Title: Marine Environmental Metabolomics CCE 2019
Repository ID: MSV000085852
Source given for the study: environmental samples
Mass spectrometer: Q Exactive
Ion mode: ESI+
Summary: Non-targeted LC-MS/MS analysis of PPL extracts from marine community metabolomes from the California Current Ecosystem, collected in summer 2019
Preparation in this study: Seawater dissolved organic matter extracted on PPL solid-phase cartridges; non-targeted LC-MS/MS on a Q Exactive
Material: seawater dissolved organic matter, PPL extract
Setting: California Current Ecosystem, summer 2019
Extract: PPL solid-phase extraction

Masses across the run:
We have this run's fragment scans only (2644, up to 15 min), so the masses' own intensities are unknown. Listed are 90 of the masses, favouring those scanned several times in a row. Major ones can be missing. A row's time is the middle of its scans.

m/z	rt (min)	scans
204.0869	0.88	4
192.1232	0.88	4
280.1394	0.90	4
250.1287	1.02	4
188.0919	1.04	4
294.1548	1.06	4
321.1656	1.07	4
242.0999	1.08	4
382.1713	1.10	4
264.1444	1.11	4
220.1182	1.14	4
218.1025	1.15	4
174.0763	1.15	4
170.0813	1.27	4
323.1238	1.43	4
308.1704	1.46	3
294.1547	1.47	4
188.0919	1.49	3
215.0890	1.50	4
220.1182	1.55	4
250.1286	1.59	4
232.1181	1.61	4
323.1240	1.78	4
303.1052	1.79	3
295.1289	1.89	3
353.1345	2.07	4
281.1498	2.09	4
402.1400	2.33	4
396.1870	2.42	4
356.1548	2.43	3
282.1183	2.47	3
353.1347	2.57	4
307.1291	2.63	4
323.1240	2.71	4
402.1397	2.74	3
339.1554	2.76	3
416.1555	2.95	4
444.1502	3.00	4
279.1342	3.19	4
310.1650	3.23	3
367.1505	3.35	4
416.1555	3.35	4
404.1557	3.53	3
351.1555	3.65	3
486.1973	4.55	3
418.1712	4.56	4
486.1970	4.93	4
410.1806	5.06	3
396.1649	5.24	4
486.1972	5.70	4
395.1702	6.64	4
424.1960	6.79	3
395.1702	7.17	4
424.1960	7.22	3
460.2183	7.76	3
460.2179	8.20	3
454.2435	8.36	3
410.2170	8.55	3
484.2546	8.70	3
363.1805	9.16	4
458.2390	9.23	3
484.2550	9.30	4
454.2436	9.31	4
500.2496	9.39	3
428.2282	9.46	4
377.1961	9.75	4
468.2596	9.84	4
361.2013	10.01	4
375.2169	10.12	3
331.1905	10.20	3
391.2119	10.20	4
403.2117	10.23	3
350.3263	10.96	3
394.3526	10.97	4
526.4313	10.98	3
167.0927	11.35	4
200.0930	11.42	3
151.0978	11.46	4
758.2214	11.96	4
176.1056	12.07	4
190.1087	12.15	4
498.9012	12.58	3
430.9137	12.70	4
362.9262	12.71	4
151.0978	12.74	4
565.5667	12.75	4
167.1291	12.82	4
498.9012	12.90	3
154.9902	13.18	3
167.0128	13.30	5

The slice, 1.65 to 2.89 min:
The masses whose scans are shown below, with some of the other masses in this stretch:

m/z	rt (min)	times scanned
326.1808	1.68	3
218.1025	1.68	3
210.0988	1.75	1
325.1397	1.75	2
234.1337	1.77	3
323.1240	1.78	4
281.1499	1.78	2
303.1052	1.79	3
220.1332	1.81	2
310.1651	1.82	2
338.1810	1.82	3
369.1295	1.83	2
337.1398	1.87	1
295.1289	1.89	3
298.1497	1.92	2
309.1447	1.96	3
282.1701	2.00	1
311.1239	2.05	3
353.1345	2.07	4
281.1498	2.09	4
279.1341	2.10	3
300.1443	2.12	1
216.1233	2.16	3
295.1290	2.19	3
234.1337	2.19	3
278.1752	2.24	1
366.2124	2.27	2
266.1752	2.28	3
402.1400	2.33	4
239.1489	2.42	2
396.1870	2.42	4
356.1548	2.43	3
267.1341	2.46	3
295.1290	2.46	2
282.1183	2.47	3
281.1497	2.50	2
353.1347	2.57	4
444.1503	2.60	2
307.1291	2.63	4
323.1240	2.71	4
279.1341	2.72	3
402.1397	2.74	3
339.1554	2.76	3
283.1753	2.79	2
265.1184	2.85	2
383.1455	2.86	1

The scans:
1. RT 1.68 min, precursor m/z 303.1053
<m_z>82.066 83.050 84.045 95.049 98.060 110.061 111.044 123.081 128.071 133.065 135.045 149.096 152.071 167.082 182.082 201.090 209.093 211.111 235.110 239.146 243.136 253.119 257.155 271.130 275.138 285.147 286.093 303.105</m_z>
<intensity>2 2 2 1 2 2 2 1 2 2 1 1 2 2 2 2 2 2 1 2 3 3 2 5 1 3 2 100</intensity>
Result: Ion formula probably C11H20NaO8+. This ion alone may not settle the call.

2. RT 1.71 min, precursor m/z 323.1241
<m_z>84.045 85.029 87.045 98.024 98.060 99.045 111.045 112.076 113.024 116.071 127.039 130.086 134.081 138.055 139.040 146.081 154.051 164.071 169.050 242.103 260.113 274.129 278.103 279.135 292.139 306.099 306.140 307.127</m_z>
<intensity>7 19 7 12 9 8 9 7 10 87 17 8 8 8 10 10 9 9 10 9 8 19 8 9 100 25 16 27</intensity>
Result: Ion formula probably C15H19N2O6+. This scan alone may not settle the call.
Peaks:
- 306.099 C15H16NO6+ loss of NH3
- 279.135 C14H19N2O4+ loss of CO2
- 278.103 C14H16NO5+ loss of CH3NO
- 242.103 C11H16NO5+ loss of C4H3NO
- 169.050 C8H9O4+ loss of C7H10N2O2
- 164.071 C9H10NO2+ loss of C6H9NO4
- 154.051 C7H8NO3+ loss of C8H11NO3
- 146.081 C6H12NO3+ loss of C9H7NO3
- 139.040 C7H7O3+ loss of C8H12N2O3
- 138.055 C7H8NO2+ loss of C8H11NO4
- 134.081 C5H12NO3+ loss of C10H7NO3
- 130.086 C6H12NO2+ loss of C9H7NO4
- 127.039 C6H7O3+ loss of C9H12N2O3
- 116.071 C5H10NO2+
- 113.024 C5H5O3+
- 112.076 C6H10NO+
- 111.045 C6H7O2+
- 99.045 C5H7O2+
- 98.060 C5H8NO+
- 98.024 C4H4NO2+
- 87.045 C4H7O2+
- 85.029 C4H5O2+
- 84.045 C4H6NO+

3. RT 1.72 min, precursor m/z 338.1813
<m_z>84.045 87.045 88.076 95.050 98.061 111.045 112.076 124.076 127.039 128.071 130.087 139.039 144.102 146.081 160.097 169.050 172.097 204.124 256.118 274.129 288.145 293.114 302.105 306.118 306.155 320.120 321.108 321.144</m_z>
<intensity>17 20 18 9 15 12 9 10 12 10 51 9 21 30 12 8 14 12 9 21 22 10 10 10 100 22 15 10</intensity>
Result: Ion C14H28NO8+, likely [M+H]+ of C14H27NO8; structure open.
Peaks:
- 288.145 C13H22NO6+
- 274.129 C12H20NO6+
- 256.118 C12H18NO5+
- 204.124 C9H18NO4+ loss of C5H10O4
- 172.097 C8H14NO3+ loss of C6H14O5
- 169.050 C8H9O4+
- 160.097 C7H14NO3+ loss of C7H14O5
- 146.081 C6H12NO3+ loss of C8H16O5
- 144.102 C7H14NO2+ loss of C7H14O6
- 139.039 C7H7O3+
- 130.087 C6H12NO2+
- 128.071 C6H10NO2+
- 127.039 C6H7O3+
- 124.076 C7H10NO+
- 112.076 C6H10NO+
- 111.045 C6H7O2+
- 98.061 C5H8NO+
- 95.050 C6H7O+
- 88.076 C4H10NO+
- 87.045 C4H7O2+
- 84.045 C4H6NO+

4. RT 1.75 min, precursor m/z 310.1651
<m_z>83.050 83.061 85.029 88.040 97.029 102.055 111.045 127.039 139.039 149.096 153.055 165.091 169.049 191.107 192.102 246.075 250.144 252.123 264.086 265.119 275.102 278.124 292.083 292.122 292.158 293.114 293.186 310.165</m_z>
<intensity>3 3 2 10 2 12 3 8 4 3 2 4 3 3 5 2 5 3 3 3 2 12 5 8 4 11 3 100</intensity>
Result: Ion formula probably C16H24NO5+.
Peaks:
- 310.165 C16H24NO5+ (precursor)
- 252.123 C13H18NO4+ loss of C3H6O
- 250.144 C14H20NO3+ loss of C2H4O2
- 192.102 C11H14NO2+ loss of C5H10O3
- 191.107 C12H15O2+ loss of C4H9NO3
- 169.049 C8H9O4+ loss of C8H15NO
- 165.091 C10H13O2+ loss of C6H11NO3
- 153.055 C8H9O3+ loss of C8H15NO2
- 149.096 C10H13O+ loss of C6H11NO4
- 139.039 C7H7O3+ loss of C9H17NO2
- 127.039 C6H7O3+ loss of C10H17NO2
- 111.045 C6H7O2+ loss of C10H17NO3
- 102.055 C4H8NO2+
- 97.029 C5H5O2+
- 88.040 C3H6NO2+
- 85.029 C4H5O2+
- 83.050 C5H7O+

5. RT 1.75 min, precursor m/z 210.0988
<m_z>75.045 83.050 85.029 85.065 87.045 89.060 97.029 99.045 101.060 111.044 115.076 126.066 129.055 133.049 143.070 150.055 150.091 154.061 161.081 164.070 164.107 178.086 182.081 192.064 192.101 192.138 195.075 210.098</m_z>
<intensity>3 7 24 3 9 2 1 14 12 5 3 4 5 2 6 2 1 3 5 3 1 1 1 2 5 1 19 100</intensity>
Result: Ion C8H12N5O2+, likely [M+H]+ of C8H11N5O2; structure open.
Peaks:
- 210.098 C8H12N5O2+ (precursor)
- 195.075 C7H9N5O2+•
- 164.070 C7H8N4O+•
- 154.061 C6H8N3O2+ loss of C2H4N2
- 126.066 C5H8N3O+ loss of C3H4N2O
- 101.060 C5H9O2+ loss of C3H3N5
- 99.045 C5H7O2+ loss of C3H5N5
- 97.029 C5H5O2+ loss of C3H7N5
- 87.045 C4H7O2+ loss of C4H5N5
- 85.065 C5H9O+ loss of C3H3N5O
- 85.029 C4H5O2+ loss of C4H7N5
- 83.050 C5H7O+ loss of C3H5N5O
- 75.045 C3H7O2+ loss of C5H5N5

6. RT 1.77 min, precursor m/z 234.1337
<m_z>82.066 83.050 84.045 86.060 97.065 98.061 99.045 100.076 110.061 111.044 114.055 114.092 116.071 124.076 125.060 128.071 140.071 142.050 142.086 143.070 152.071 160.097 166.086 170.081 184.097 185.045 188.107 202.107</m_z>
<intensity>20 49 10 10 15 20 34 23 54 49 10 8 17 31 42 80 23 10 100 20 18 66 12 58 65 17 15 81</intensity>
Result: Tentatively N-(4-hydroxy-2,5-dimethoxy-6-methyloxan-3-yl)acetamide, COC1OC(C)C(OC)C(O)C1NC(C)=O or a related isomer (C10H19NO5, [M+H]+). Likely class: Organooxygen compounds.
Peaks:
- 202.107 C9H16NO4+ loss of CH4O
- 184.097 C9H14NO3+
- 170.081 C8H12NO3+
- 166.086 C9H12NO2+
- 160.097 C7H14NO3+ loss of C3H6O2
- 152.071 C8H10NO2+
- 143.070 C7H11O3+ loss of C3H9NO2
- 142.086 C7H12NO2+ loss of C3H8O3
- 140.071 C7H10NO2+
- 128.071 C6H10NO2+ loss of C4H10O3
- 125.060 C7H9O2+
- 124.076 C7H10NO+
- 116.071 C5H10NO2+ loss of C5H10O3
- 114.092 C6H12NO+ loss of C4H8O4
- 114.055 C5H8NO2+ loss of C5H12O3
- 111.044 C6H7O2+
- 110.061 C6H8NO+
- 100.076 C5H10NO+ loss of C5H10O4
- 99.045 C5H7O2+ loss of C5H13NO3
- 98.061 C5H8NO+ loss of C5H12O4
- 97.065 C6H9O+ loss of C4H11NO4
- 86.060 C4H8NO+ loss of C6H12O4
- 84.045 C4H6NO+ loss of C6H14O4
- 83.050 C5H7O+ loss of C5H13NO4
- 82.066 C5H8N+ loss of C5H12O5

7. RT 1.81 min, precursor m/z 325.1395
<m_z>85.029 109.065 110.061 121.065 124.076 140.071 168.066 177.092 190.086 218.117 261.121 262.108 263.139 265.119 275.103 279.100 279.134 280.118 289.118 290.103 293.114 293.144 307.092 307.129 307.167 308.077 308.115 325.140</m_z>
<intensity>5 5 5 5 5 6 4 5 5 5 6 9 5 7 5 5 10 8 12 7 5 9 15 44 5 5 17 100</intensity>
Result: Ion C15H21N2O6+, likely [M+H]+ of C15H20N2O6; structure open.
Peaks:
- 325.140 C15H21N2O6+ (precursor)
- 308.115 C15H18NO6+ loss of NH3
- 307.129 C15H19N2O5+ loss of H2O
- 293.114 C14H17N2O5+ loss of CH4O
- 290.103 C15H16NO5+ loss of H2O + NH3
- 280.118 C14H18NO5+ loss of CH3NO
- 275.103 C14H15N2O4+
- 265.119 C13H17N2O4+ loss of C2H4O2
- 262.108 C14H16NO4+ loss of CH5NO2
- 190.086 C11H12NO2+ loss of C4H9NO4
- 177.092 C11H13O2+ loss of C4H8N2O4
- 168.066 C8H10NO3+ loss of C7H11NO3
- 140.071 C7H10NO2+ loss of C8H11NO4
- 124.076 C7H10NO+
- 121.065 C8H9O+
- 110.061 C6H8NO+
- 109.065 C7H9O+
- 85.029 C4H5O2+

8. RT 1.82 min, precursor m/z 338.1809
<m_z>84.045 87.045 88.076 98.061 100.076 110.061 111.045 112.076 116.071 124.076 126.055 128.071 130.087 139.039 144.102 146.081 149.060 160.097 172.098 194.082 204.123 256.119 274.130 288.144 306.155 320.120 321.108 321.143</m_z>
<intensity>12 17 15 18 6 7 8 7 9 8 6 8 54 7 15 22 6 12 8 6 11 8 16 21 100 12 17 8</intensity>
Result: Ion C14H28NO8+, likely [M+H]+ of C14H27NO8; structure open.
Peaks:
- 306.155 C13H24NO7+ loss of CH4O
- 288.144 C13H22NO6+
- 274.130 C12H20NO6+
- 256.119 C12H18NO5+
- 204.123 C9H18NO4+ loss of C5H10O4
- 172.098 C8H14NO3+ loss of C6H14O5
- 160.097 C7H14NO3+ loss of C7H14O5
- 149.060 C9H9O2+
- 146.081 C6H12NO3+ loss of C8H16O5
- 144.102 C7H14NO2+ loss of C7H14O6
- 139.039 C7H7O3+
- 130.087 C6H12NO2+
- 128.071 C6H10NO2+
- 126.055 C6H8NO2+
- 124.076 C7H10NO+
- 116.071 C5H10NO2+
- 112.076 C6H10NO+
- 111.045 C6H7O2+
- 110.061 C6H8NO+
- 100.076 C5H10NO+
- 98.061 C5H8NO+
- 88.076 C4H10NO+
- 87.045 C4H7O2+
- 84.045 C4H6NO+

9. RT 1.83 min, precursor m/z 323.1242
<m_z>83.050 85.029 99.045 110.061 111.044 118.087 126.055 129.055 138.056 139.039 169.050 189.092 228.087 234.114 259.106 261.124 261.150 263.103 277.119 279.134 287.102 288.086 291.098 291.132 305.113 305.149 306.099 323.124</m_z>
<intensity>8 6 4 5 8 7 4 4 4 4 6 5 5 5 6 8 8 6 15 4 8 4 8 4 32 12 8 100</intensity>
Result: The ion is C15H19N2O6+.
Peaks:
- 323.124 C15H19N2O6+ (precursor)
- 306.099 C15H16NO6+ loss of NH3
- 291.098 C14H15N2O5+ loss of CH4O
- 279.134 C14H19N2O4+ loss of CO2
- 277.119 C14H17N2O4+ loss of CH2O2
- 263.103 C13H15N2O4+ loss of C2H4O2
- 261.124 C14H17N2O3+ loss of CH2O3
- 259.106 C11H17NO6+•
- 234.114 C13H16NO3+ loss of C2H3NO3
- 228.087 C10H14NO5+ loss of C5H5NO
- 189.092 C12H13O2+ loss of C3H6N2O4
- 169.050 C8H9O4+ loss of C7H10N2O2
- 139.039 C7H7O3+ loss of C8H12N2O3
- 138.056 C7H8NO2+ loss of C8H11NO4
- 129.055 C6H9O3+ loss of C9H10N2O3
- 126.055 C6H8NO2+ loss of C9H11NO4
- 118.087 C5H12NO2+
- 111.044 C6H7O2+
- 110.061 C6H8NO+
- 99.045 C5H7O2+
- 85.029 C4H5O2+
- 83.050 C5H7O+

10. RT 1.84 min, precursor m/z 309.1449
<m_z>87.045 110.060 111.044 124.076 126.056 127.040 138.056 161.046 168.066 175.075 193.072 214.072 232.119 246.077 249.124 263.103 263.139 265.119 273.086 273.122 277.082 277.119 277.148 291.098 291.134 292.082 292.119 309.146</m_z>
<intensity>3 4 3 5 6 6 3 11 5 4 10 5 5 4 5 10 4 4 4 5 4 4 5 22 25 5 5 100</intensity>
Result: Ion formula probably C15H21N2O5+.
Peaks:
- 309.146 C15H21N2O5+ (precursor)
- 292.119 C15H18NO5+ loss of NH3
- 277.119 C14H17N2O4+ loss of CH4O
- 265.119 C13H17N2O4+ loss of C2H4O
- 263.103 C13H15N2O4+ loss of C2H6O
- 249.124 C13H17N2O3+ loss of C2H4O2
- 246.077 C13H12NO4+
- 232.119 C10H18NO5+ loss of C5H3N
- 214.072 C9H12NO5+ loss of C6H9N
- 175.075 C11H11O2+ loss of C4H10N2O3
- 168.066 C8H10NO3+ loss of C7H11NO2
- 161.046 C6H9O5+ loss of C9H12N2
- 138.056 C7H8NO2+ loss of C8H13NO3
- 127.040 C6H7O3+ loss of C9H14N2O2
- 126.056 C6H8NO2+ loss of C9H13NO3
- 124.076 C7H10NO+ loss of C8H11NO4
- 111.044 C6H7O2+ loss of C9H14N2O3
- 110.060 C6H8NO+ loss of C9H13NO4
- 87.045 C4H7O2+

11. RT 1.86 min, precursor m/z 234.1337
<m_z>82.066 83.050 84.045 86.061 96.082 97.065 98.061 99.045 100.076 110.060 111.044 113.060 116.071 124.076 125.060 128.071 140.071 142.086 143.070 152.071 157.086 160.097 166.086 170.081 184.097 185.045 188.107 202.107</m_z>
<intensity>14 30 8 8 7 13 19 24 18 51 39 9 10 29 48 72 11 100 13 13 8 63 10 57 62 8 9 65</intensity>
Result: Tentatively N-(4-hydroxy-2,5-dimethoxy-6-methyloxan-3-yl)acetamide, COC1OC(C)C(OC)C(O)C1NC(C)=O or a related isomer (C10H19NO5, [M+H]+). Likely class: Organooxygen compounds.
Peaks:
- 202.107 C9H16NO4+ loss of CH4O
- 184.097 C9H14NO3+
- 170.081 C8H12NO3+
- 166.086 C9H12NO2+
- 160.097 C7H14NO3+ loss of C3H6O2
- 157.086 C8H13O3+ loss of C2H7NO2
- 152.071 C8H10NO2+
- 143.070 C7H11O3+ loss of C3H9NO2
- 142.086 C7H12NO2+ loss of C3H8O3
- 140.071 C7H10NO2+
- 128.071 C6H10NO2+ loss of C4H10O3
- 125.060 C7H9O2+
- 124.076 C7H10NO+
- 116.071 C5H10NO2+ loss of C5H10O3
- 113.060 C6H9O2+ loss of C4H11NO3
- 111.044 C6H7O2+
- 110.060 C6H8NO+
- 100.076 C5H10NO+ loss of C5H10O4
- 99.045 C5H7O2+ loss of C5H13NO3
- 98.061 C5H8NO+ loss of C5H12O4
- 97.065 C6H9O+ loss of C4H11NO4
- 96.082 C6H10N+ loss of C4H10O5
- 86.061 C4H8NO+ loss of C6H12O4
- 84.045 C4H6NO+ loss of C6H14O4
- 83.050 C5H7O+ loss of C5H13NO4
- 82.066 C5H8N+ loss of C5H12O5

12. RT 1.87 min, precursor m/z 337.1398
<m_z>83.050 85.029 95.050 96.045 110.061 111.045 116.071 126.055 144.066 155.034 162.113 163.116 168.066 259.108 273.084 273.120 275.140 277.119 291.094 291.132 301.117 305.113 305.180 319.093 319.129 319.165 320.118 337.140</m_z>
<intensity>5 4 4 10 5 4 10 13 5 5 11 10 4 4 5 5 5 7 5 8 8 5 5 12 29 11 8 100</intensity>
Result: Ion formula probably C16H21N2O6+.
Peaks:
- 337.140 C16H21N2O6+ (precursor)
- 319.129 C16H19N2O5+ loss of H2O
- 277.119 C14H17N2O4+ loss of C2H4O2
- 275.140 C15H19N2O3+ loss of CH2O3
- 259.108 C14H15N2O3+ loss of C2H6O3
- 168.066 C8H10NO3+ loss of C8H11NO3
- 162.113 C7H16NO3+ loss of C9H5NO3
- 155.034 C7H7O4+ loss of C9H14N2O2
- 144.066 C6H10NO3+ loss of C10H11NO3
- 126.055 C6H8NO2+
- 116.071 C5H10NO2+
- 111.045 C6H7O2+
- 110.061 C6H8NO+
- 96.045 C5H6NO+
- 95.050 C6H7O+
- 85.029 C4H5O2+
- 83.050 C5H7O+

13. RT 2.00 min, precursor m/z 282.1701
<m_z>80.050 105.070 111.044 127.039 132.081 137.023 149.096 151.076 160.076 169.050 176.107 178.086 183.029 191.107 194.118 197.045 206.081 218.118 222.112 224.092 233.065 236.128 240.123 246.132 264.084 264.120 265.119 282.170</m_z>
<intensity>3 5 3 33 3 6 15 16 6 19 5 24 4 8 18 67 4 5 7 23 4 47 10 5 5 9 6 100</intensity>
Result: Ion C15H24NO4+, likely [M+H]+ of C15H23NO4; structure open.
Peaks:
- 282.170 C15H24NO4+ (precursor)
- 240.123 C12H18NO4+ loss of C3H6
- 236.128 C13H18NO3+ loss of C2H6O
- 224.092 C11H14NO4+ loss of C4H10
- 218.118 C13H16NO2+
- 194.118 C11H16NO2+ loss of C4H8O2
- 191.107 C12H15O2+ loss of C3H9NO2
- 178.086 C10H12NO2+ loss of C5H12O2
- 176.107 C11H14NO+ loss of C4H10O3
- 169.050 C8H9O4+ loss of C7H15N
- 151.076 C9H11O2+ loss of C6H13NO2
- 149.096 C10H13O+ loss of C5H11NO3
- 137.023 C7H5O3+ loss of C8H19NO
- 132.081 C9H10N+ loss of C6H14O4
- 127.039 C6H7O3+ loss of C9H17NO
- 111.044 C6H7O2+ loss of C9H17NO2
- 105.070 C8H9+ loss of C7H15NO4
- 80.050 C5H6N+

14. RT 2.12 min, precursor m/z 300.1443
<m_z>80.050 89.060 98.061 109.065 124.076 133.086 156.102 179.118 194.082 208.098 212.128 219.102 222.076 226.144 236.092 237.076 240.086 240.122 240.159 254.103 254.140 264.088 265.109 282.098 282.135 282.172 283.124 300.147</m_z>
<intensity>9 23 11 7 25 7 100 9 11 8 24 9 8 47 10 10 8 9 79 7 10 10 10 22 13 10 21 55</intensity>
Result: The ion is C14H22NO6+.
Peaks:
- 300.147 C14H22NO6+ (precursor)
- 282.135 C14H20NO5+ loss of H2O
- 265.109 C14H17O5+ loss of H2O + NH3
- 254.140 C13H20NO4+ loss of CH2O2
- 254.103 C12H16NO5+ loss of C2H6O
- 237.076 C12H13O5+
- 226.144 C12H20NO3+ loss of C2H2O3
- 222.076 C11H12NO4+
- 219.102 C13H15O3+
- 212.128 C11H18NO3+ loss of C3H4O3
- 208.098 C11H14NO3+ loss of C3H8O3
- 194.082 C10H12NO3+ loss of C4H10O3
- 156.102 C8H14NO2+ loss of C6H8O4
- 133.086 C6H13O3+ loss of C8H9NO3
- 124.076 C7H10NO+ loss of C7H12O5
- 109.065 C7H9O+ loss of C7H13NO5
- 98.061 C5H8NO+
- 89.060 C4H9O2+
- 80.050 C5H6N+

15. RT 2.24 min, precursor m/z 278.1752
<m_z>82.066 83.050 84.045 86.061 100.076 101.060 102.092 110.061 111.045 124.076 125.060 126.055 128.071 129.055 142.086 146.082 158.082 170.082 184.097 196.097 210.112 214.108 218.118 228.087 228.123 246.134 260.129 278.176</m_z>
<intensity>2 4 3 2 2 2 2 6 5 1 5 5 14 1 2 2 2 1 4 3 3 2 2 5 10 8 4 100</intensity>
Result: The ion is C16H24NO3+.
Peaks:
- 278.176 C16H24NO3+ (precursor)
- 218.118 C13H16NO2+ loss of C3H8O
- 210.112 C11H16NO3+ loss of C5H8
- 196.097 C10H14NO3+ loss of C6H10
- 184.097 C9H14NO3+ loss of C7H10
- 170.082 C8H12NO3+ loss of C8H12
- 158.082 C7H12NO3+ loss of C9H12
- 146.082 C6H12NO3+ loss of C10H12
- 142.086 C7H12NO2+ loss of C9H12O
- 129.055 C6H9O3+ loss of C10H15N
- 128.071 C6H10NO2+ loss of C10H14O
- 126.055 C6H8NO2+ loss of C10H16O
- 125.060 C7H9O2+ loss of C9H15NO
- 124.076 C7H10NO+ loss of C9H14O2
- 111.045 C6H7O2+ loss of C10H17NO
- 110.061 C6H8NO+ loss of C10H16O2
- 102.092 C5H12NO+ loss of C11H12O2
- 101.060 C5H9O2+ loss of C11H15NO
- 100.076 C5H10NO+ loss of C11H14O2
- 86.061 C4H8NO+ loss of C12H16O2
- 84.045 C4H6NO+ loss of C12H18O2
- 83.050 C5H7O+ loss of C11H17NO2
- 82.066 C5H8N+ loss of C11H16O3

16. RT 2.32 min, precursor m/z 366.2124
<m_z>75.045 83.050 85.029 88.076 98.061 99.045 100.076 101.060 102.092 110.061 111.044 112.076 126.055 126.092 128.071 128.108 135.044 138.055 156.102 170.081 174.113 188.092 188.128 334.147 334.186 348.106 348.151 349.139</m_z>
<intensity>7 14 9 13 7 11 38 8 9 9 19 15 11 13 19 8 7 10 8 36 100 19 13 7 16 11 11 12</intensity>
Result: Ion C16H32NO8+, likely [M+H]+ of C16H31NO8; structure open. Likely class: Organooxygen compounds.
Peaks:
- 334.186 C15H28NO7+ loss of CH4O
- 188.128 C9H18NO3+ loss of C7H14O5
- 188.092 C8H14NO4+ loss of C8H18O4
- 174.113 C8H16NO3+ loss of C8H16O5
- 170.081 C8H12NO3+
- 156.102 C8H14NO2+
- 138.055 C7H8NO2+
- 135.044 C8H7O2+
- 128.108 C7H14NO+
- 128.071 C6H10NO2+
- 126.092 C7H12NO+
- 126.055 C6H8NO2+
- 112.076 C6H10NO+
- 111.044 C6H7O2+
- 110.061 C6H8NO+
- 102.092 C5H12NO+
- 101.060 C5H9O2+
- 100.076 C5H10NO+
- 99.045 C5H7O2+
- 98.061 C5H8NO+
- 88.076 C4H10NO+
- 85.029 C4H5O2+
- 83.050 C5H7O+
- 75.045 C3H7O2+

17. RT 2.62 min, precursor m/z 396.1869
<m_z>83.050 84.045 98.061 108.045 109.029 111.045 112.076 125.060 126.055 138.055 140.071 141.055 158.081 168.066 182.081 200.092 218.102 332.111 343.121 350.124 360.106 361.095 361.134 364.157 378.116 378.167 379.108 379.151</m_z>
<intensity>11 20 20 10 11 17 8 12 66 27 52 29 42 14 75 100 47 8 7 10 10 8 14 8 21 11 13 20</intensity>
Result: Ion C16H30NO10+, likely [M+H]+ of C16H29NO10; structure open. Likely class: Organooxygen compounds.
Peaks:
- 218.102 C9H16NO5+ loss of C7H14O5
- 200.092 C9H14NO4+ loss of C7H16O6
- 182.081 C9H12NO3+
- 168.066 C8H10NO3+
- 158.081 C7H12NO3+
- 141.055 C7H9O3+
- 140.071 C7H10NO2+
- 138.055 C7H8NO2+
- 126.055 C6H8NO2+
- 125.060 C7H9O2+
- 112.076 C6H10NO+
- 111.045 C6H7O2+
- 109.029 C6H5O2+
- 108.045 C6H6NO+
- 98.061 C5H8NO+
- 84.045 C4H6NO+
- 83.050 C5H7O+

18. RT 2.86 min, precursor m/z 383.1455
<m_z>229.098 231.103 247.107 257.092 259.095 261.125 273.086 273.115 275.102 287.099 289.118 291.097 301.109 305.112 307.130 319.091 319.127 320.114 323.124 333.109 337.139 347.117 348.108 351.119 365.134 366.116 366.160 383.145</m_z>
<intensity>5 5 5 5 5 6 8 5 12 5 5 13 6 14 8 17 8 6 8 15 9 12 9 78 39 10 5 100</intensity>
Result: Ion C17H23N2O8+, likely [M+H]+ of C17H22N2O8; structure open.
Peaks:
- 383.145 C17H23N2O8+ (precursor)
- 365.134 C17H21N2O7+ loss of H2O
- 351.119 C16H19N2O7+ loss of CH4O
- 348.108 C17H18NO7+ loss of H2O + NH3
- 333.109 C16H17N2O6+
- 323.124 C15H19N2O6+ loss of C2H4O2
- 320.114 C16H18NO6+ loss of CH5NO2
- 319.127 C13H21NO8+•
- 307.130 C15H19N2O5+ loss of C2H4O3
- 305.112 C12H19NO8+•
- 291.097 C11H17NO8+•
- 289.118 C15H17N2O4+ loss of C2H6O4
- 273.086 C11H15NO7+•
- 261.125 C14H17N2O3+ loss of C3H6O5
- 231.103 C14H15O3+ loss of C3H8N2O5
- 229.098 C13H13N2O2+ loss of C4H10O6

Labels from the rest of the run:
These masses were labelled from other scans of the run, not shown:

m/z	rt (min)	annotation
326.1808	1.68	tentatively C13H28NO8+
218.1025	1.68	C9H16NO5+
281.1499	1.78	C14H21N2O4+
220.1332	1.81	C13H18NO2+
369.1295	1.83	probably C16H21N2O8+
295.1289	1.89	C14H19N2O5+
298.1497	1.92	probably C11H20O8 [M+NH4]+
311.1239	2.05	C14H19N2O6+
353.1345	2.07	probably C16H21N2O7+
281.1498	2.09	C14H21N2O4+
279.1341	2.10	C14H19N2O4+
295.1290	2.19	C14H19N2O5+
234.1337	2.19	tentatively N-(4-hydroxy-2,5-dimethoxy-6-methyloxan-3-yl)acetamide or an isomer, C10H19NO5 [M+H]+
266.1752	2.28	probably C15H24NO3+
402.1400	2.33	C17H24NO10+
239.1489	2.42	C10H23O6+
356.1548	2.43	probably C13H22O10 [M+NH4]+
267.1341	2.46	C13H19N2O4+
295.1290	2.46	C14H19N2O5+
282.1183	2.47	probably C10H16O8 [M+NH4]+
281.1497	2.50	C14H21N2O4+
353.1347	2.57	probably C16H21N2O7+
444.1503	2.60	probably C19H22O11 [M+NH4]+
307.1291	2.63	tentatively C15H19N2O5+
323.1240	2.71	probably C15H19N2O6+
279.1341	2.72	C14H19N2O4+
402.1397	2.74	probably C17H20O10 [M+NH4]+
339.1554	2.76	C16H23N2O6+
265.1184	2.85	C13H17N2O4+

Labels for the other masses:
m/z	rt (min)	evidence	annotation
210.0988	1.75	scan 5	probably C8H11N5O2 [M+H]+
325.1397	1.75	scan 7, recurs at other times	probably C15H20N2O6 [M+H]+ (perhaps background, or a peak's tail)
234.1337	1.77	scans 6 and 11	tentatively N-(4-hydroxy-2,5-dimethoxy-6-methyloxan-3-yl)acetamide or an isomer, C10H19NO5 [M+H]+
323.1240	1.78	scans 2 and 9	tentatively C15H19N2O6+
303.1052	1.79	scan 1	tentatively C11H20NaO8+
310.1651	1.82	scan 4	tentatively C16H24NO5+
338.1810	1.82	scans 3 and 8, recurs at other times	probably C14H27NO8 [M+H]+ (perhaps background, or a peak's tail)
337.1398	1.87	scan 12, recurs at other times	tentatively C16H21N2O6+ (perhaps background, or a peak's tail)
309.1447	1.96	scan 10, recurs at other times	tentatively C15H21N2O5+ (perhaps background, or a peak's tail)
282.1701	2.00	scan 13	probably C15H23NO4 [M+H]+
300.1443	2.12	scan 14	C14H22NO6+
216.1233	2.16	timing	probably [M+H-H2O]+ of the molecule that gives 234.1337 (C10H19NO5)
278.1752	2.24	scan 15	C16H24NO3+
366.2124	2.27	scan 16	probably C16H31NO8 [M+H]+
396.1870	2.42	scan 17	probably C16H29NO10 [M+H]+
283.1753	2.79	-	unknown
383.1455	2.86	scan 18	probably C17H22N2O8 [M+H]+

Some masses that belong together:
- At 2.19 min, 2 masses probably come from one molecule, tentatively N-(4-hydroxy-2,5-dimethoxy-6-methyloxan-3-yl)acetamide or an isomer (C10H19NO5): 234.1337 [M+H]+ and 216.1233 [M+H-H2O]+.